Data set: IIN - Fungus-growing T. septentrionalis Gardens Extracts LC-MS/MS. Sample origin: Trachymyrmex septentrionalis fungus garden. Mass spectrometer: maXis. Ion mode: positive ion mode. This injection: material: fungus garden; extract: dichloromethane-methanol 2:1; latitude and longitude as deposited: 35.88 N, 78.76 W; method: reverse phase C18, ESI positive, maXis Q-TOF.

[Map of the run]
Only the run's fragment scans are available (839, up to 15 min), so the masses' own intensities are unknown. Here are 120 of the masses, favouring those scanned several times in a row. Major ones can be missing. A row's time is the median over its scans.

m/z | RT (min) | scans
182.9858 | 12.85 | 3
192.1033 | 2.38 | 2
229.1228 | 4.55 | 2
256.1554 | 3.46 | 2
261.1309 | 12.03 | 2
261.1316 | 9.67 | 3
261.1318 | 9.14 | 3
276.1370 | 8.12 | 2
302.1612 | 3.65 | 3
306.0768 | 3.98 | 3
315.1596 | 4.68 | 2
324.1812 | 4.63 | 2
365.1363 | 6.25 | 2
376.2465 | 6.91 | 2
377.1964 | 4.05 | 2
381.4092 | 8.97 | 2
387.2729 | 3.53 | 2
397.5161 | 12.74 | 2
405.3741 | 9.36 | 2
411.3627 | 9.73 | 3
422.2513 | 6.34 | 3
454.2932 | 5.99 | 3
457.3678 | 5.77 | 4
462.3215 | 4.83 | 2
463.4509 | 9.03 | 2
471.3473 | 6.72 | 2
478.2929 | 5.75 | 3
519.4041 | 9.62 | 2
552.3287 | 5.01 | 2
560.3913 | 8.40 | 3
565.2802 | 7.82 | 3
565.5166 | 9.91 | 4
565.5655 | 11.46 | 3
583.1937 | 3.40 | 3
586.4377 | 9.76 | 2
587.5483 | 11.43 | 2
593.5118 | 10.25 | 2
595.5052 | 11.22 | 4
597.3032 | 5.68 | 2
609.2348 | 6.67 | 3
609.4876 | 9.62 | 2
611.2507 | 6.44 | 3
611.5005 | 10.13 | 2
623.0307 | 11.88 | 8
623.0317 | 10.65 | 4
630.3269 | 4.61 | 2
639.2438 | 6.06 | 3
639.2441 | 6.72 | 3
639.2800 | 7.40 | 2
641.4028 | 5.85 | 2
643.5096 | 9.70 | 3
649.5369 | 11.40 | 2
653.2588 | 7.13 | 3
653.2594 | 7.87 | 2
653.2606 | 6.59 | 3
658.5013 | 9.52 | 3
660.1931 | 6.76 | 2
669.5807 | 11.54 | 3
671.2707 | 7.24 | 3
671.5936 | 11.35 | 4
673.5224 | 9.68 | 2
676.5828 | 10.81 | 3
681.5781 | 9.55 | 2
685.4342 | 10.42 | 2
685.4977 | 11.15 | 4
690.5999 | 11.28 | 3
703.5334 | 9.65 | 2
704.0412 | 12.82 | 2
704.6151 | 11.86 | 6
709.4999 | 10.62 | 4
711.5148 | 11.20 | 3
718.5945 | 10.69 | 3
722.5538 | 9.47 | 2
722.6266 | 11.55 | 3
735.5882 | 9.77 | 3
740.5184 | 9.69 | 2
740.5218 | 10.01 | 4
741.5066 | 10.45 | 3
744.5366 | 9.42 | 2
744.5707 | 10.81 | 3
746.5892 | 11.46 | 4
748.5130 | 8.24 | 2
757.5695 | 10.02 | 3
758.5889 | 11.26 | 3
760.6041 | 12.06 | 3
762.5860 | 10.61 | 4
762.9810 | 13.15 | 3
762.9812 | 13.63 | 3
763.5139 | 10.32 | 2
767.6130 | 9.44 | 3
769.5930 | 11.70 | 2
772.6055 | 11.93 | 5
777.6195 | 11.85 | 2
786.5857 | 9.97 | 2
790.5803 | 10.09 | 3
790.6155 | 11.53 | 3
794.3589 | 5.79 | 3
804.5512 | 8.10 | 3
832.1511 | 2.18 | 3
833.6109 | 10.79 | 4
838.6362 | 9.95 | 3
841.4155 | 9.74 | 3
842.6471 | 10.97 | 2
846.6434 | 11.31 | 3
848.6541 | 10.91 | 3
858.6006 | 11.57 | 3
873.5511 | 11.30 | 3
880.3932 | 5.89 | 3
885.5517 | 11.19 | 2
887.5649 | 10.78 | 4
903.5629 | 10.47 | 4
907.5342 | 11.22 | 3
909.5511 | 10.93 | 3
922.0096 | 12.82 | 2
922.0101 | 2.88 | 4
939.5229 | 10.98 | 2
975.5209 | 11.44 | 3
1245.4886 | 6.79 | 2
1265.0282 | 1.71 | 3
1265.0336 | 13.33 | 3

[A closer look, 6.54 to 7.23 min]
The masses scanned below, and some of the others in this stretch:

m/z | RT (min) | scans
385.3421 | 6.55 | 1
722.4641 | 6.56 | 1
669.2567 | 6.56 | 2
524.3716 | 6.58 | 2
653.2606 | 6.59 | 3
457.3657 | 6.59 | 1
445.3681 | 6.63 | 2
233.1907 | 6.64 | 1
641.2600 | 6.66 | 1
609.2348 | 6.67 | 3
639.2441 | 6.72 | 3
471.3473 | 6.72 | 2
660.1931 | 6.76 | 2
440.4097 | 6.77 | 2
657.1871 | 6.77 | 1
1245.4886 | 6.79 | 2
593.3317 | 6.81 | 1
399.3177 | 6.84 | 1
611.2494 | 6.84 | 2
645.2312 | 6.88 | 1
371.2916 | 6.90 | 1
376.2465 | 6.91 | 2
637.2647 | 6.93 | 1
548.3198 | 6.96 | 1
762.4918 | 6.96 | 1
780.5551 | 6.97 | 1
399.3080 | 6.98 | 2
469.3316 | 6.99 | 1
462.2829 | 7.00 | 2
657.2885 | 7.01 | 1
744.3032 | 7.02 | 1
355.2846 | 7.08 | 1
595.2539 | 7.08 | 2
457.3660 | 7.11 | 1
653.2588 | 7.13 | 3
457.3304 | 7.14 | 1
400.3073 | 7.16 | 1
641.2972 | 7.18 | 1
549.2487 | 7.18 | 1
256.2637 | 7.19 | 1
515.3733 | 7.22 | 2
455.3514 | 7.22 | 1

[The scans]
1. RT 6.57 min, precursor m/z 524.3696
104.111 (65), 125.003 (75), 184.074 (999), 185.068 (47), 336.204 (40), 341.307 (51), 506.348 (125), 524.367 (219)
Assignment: Ion formula C26H55NO7P+; adduct and structure open. Class: Glycerophospholipids.

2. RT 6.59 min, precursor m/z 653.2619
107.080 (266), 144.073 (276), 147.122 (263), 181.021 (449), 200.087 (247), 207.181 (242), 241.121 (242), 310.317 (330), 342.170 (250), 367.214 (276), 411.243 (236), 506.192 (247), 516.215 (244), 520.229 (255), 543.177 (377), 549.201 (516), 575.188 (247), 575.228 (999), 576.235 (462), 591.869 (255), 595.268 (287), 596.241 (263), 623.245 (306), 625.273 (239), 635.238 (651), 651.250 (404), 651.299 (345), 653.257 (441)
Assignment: Fragments with one fitting formula: 107.080 C3H11N2O2+.

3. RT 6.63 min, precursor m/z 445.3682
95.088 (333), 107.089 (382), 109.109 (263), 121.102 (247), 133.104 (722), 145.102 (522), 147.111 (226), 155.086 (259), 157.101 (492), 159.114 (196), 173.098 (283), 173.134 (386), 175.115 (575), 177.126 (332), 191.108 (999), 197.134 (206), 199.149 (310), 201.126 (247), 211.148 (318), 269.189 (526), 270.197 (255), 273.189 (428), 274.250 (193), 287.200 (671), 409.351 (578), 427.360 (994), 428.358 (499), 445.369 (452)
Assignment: Ion formula C29H49O3+; adduct and structure open.

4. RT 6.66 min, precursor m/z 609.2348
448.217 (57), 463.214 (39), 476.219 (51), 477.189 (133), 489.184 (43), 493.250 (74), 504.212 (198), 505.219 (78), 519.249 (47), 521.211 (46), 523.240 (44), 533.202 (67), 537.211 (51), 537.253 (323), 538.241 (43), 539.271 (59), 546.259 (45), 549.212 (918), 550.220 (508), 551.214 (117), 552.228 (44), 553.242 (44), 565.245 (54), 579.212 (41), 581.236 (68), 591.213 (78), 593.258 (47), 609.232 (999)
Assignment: Mass differences fit C2H4O2 to 549.212, C5H8O4 to 477.189.

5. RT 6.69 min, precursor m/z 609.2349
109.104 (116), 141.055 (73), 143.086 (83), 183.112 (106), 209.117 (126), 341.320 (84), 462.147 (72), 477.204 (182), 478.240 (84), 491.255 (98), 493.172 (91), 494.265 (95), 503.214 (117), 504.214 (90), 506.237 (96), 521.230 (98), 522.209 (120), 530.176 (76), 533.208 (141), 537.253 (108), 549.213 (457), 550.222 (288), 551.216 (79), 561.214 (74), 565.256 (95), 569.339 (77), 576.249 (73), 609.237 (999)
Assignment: Mass differences fit C2H4O2 to 549.213. Fragments with one fitting formula: 143.086 C11H11+.

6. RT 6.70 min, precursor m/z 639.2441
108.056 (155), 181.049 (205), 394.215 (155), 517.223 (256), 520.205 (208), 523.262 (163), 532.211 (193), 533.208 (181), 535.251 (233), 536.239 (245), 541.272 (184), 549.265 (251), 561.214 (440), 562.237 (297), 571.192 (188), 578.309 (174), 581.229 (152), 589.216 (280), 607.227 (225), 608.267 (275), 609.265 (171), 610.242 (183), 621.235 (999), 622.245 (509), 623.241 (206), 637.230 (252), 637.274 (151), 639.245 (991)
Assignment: Ion formula probably C35H35N4O8+.
Fragment ions: 108.056 = C5H6N3+; 520.205 = C28H30N3O7+; 523.262 = C33H35N2O4+; 533.208 = C33H29N2O5+; 561.214 = C33H29N4O5+ (C2H6O3 lost); 562.237 = C34H32N3O5+ (CH3NO3 lost); 581.229 = C34H33N2O7+ (CH2N2O lost); 621.235 = C35H33N4O7+ (H2O lost); 639.245 = C35H35N4O8+ precursor

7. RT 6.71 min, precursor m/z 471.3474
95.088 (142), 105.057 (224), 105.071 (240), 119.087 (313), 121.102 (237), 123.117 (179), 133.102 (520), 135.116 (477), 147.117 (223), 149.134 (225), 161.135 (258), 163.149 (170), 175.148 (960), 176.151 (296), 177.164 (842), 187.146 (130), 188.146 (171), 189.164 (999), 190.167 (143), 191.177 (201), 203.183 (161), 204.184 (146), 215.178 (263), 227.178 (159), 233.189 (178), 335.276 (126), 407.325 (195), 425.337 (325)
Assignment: Ion C30H47O4+, likely [M+H]+ of C30H46O4; structure open.
Fragment ions: 121.102 = C9H13+; 123.117 = C9H15+; 133.102 = C10H13+; 135.116 = C10H15+; 147.117 = C11H15+; 163.149 = C12H19+; 175.148 = C13H19+; 177.164 = C13H21+; 189.164 = C14H21+; 215.178 = C16H23+; 227.178 = C17H23+; 233.189 = C16H25O+; 335.276 = C25H35+

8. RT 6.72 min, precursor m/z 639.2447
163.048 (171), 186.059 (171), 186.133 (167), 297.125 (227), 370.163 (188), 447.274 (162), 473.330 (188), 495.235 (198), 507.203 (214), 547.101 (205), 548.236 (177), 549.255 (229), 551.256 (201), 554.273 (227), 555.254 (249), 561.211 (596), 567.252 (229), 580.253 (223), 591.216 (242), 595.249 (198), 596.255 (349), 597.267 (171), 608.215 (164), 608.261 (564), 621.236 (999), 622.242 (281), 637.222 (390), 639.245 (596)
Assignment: Ion formula C35H35N4O8+; adduct and structure open. A better scan would help confirm this.

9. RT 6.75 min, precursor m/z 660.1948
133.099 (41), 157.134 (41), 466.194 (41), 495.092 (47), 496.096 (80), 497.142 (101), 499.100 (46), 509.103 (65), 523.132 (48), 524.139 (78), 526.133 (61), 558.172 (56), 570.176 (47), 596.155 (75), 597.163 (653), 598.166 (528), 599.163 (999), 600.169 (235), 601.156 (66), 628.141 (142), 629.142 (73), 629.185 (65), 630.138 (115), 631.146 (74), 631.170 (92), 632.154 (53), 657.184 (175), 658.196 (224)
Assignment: Ranked ion formulas (unconfirmed): C31H34NO15+ 0.12.

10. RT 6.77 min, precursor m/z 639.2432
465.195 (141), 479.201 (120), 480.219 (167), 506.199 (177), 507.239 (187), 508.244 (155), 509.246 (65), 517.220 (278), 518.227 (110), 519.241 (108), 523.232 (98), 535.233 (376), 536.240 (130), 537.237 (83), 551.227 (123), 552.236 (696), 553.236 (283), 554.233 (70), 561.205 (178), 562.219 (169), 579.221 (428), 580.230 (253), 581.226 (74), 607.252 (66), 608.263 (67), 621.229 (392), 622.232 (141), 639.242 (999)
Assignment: Ion C35H35N4O8+, likely [M+H]+ of C35H34N4O8; structure open. Class: Tetrapyrroles and derivatives.
Fragment ions: 480.219 = C31H30NO4+; 506.199 = C32H28NO5+; 508.244 = C33H34NO4+; 518.227 = C29H32N3O6+; 551.227 = C32H31N4O5+ (C3H4O3 lost); 553.236 = C33H33N2O6+ (C2H2N2O2 lost); 561.205 = C34H29N2O6+ (CH6N2O2 lost); 579.221 = C33H31N4O6+ (C2H4O2 lost); 621.229 = C35H33N4O7+ (H2O lost); 639.242 = C35H35N4O8+ precursor

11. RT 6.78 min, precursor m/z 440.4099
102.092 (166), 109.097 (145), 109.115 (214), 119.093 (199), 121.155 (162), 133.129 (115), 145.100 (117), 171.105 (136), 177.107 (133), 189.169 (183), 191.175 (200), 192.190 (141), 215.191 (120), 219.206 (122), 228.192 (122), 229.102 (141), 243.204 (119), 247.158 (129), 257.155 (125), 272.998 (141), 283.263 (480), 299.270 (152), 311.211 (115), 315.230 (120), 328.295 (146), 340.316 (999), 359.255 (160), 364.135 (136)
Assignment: Ion formula C27H54NO3+; adduct and structure open. A better scan would help confirm this. Some main peaks are unassigned, so the spectrum may be mixed.

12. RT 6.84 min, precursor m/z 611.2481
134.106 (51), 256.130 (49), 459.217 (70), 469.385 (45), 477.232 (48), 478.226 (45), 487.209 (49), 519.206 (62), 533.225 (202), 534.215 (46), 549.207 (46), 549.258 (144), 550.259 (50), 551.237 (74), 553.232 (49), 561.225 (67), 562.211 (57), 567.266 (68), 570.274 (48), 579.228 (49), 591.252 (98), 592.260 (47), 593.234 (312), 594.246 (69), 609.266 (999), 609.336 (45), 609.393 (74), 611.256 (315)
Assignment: Ion formula probably C34H35N4O7+.

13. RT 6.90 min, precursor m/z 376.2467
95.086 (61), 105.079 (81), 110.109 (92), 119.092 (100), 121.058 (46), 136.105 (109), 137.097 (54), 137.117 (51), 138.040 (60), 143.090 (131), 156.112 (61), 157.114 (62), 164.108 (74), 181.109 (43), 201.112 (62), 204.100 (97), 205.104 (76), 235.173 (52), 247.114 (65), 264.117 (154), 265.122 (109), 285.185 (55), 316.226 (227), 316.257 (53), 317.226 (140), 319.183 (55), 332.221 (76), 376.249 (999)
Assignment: Ion formula probably C20H35NNaO4+. A better scan would help confirm this.

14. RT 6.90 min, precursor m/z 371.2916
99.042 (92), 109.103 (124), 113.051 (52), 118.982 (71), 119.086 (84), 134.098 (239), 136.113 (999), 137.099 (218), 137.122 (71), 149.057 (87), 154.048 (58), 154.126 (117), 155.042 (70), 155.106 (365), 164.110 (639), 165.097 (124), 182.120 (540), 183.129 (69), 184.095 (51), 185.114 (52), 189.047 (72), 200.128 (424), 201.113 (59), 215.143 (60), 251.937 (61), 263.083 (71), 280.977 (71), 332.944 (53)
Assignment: Ion formula C20H39N2O4+; adduct and structure open.
Fragment ions: 119.086 = C9H11+; 134.098 = C9H12N+; 136.113 = C9H14N+; 149.057 = C4H9N2O4+; 155.106 = C9H15O2+; 200.128 = C10H18NO3+; 201.113 = C10H17O4+

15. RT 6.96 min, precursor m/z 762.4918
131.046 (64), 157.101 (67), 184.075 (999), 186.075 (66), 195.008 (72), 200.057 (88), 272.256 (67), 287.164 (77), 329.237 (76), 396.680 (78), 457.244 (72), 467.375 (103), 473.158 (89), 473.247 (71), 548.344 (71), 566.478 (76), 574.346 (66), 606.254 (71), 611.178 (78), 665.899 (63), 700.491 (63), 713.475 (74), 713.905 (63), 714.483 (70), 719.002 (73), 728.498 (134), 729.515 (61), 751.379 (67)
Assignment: Fragments with one fitting formula: 157.101 C12H13+.

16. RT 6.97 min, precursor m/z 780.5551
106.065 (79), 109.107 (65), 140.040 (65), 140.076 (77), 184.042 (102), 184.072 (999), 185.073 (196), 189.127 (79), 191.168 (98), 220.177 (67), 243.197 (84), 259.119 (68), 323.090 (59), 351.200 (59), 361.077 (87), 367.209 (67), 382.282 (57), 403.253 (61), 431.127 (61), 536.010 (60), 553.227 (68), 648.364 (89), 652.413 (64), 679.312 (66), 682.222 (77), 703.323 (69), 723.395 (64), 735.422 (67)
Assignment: phosphatidylcholine; PC 36:5; C44H78NO8P; [M+H]+.
Fragment ions: 106.065 = C7H8N+; 184.072 = C5H15NO4P+; 189.127 = C13H17O+; 243.197 = C14H27O3+

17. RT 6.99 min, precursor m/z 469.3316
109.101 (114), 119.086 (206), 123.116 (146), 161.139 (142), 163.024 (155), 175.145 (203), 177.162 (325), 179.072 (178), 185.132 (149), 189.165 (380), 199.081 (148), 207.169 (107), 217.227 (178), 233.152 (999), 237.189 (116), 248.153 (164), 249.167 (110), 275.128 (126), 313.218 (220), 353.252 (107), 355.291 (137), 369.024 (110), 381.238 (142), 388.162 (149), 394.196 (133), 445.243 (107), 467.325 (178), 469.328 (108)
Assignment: Ion formula probably C30H45O4+. Some main peaks are unassigned, so the spectrum may be mixed.

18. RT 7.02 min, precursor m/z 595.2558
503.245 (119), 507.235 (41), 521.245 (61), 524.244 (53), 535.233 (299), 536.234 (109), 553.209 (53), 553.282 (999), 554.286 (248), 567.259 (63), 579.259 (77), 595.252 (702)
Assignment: Ion C34H35N4O6+, likely [M+H]+ of C34H34N4O6; structure open. Some main peaks are unassigned, so the spectrum may be mixed.

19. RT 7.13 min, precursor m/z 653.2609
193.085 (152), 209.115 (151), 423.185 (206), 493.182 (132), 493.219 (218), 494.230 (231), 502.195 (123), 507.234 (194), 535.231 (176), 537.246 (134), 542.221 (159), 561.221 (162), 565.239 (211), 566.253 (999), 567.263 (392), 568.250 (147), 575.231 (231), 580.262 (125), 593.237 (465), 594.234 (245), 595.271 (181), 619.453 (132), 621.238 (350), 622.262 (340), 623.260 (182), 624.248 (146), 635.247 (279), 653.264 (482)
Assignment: Ion formula probably C36H37N4O8+. This ion alone may not settle the call.
Fragment ions: 193.085 = C11H13O3+; 561.221 = C31H33N2O8+ (C5H4N2 lost); 567.263 = C33H35N4O5+ (C3H2O3 lost); 575.231 = C34H31N4O5+ (C2H6O3 lost); 593.237 = C34H33N4O6+ (C2H4O2 lost); 621.238 = C35H33N4O7+ (CH4O lost); 635.247 = C36H35N4O7+ (H2O lost); 653.264 = C36H37N4O8+ precursor

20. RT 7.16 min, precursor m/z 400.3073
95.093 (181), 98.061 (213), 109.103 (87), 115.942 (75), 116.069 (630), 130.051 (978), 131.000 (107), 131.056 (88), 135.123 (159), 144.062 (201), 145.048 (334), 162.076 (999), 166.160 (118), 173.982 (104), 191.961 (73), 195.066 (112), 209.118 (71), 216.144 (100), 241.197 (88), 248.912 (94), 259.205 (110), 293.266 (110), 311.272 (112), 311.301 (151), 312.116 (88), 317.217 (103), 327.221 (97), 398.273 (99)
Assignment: Ion C22H42NO5+, likely [M+H]+ of C22H41NO5; structure open. Class: Carboxylic acids and derivatives.
Fragment ions: 98.061 = C5H8NO+; 130.051 = C5H8NO3+; 162.076 = C6H12NO4+; 166.160 = C11H20N+; 195.066 = C10H11O4+; 209.118 = C12H17O3+

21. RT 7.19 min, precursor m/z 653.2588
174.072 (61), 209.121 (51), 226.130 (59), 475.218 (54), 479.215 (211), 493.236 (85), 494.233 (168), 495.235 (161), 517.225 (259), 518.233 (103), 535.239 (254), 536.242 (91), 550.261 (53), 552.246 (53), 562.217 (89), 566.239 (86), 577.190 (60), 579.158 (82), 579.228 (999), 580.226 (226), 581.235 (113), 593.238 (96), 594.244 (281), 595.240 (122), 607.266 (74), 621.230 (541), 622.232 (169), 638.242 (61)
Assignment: Ion formula probably C36H37N4O8+. This ion alone may not settle the call.
Fragment ions: 494.233 = C32H32NO4+; 518.233 = C34H32NO4+; 550.261 = C35H36NO5+; 562.217 = C30H32N3O8+ (C6H5N lost); 579.228 = C33H31N4O6+ (C3H6O2 lost); 593.238 = C34H33N4O6+ (C2H4O2 lost); 595.240 = C35H35N2O7+ (CH2N2O lost); 621.230 = C35H33N4O7+ (CH4O lost)

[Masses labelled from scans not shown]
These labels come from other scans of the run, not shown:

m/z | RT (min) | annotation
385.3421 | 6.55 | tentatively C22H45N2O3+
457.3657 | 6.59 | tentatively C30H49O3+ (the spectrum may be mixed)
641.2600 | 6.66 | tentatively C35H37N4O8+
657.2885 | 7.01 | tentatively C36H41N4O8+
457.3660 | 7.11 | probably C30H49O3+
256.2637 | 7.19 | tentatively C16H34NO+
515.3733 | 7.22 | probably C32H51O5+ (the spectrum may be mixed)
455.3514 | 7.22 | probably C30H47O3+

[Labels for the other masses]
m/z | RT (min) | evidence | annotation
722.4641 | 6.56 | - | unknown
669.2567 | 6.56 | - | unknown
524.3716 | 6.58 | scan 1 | C26H55NO7P+
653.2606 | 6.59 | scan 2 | unknown
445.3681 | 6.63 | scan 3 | probably C29H49O3+
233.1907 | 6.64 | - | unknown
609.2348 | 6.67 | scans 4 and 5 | unknown
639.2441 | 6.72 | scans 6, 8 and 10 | probably C35H34N4O8 [M+H]+
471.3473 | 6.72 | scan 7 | probably C30H46O4 [M+H]+
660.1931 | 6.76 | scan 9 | unknown
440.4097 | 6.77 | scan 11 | probably C27H54NO3+ (the spectrum may be mixed)
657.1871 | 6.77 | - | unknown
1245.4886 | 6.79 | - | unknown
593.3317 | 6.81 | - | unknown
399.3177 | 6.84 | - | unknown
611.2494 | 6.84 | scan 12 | tentatively C34H35N4O7+
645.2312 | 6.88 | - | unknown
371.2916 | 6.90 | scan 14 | C20H39N2O4+
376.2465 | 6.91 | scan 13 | tentatively C20H35NNaO4+
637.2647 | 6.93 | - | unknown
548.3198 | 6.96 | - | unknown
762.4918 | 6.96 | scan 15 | unknown
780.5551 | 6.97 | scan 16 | PC 36:5, C44H78NO8P [M+H]+
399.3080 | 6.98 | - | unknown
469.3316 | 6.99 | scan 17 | tentatively C30H45O4+ (the spectrum may be mixed)
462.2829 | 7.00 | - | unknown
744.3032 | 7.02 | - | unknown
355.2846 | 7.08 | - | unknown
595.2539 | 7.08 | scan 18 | probably C34H34N4O6 [M+H]+ (the spectrum may be mixed)
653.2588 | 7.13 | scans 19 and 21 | tentatively C36H37N4O8+
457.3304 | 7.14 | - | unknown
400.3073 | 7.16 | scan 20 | probably C22H41NO5 [M+H]+
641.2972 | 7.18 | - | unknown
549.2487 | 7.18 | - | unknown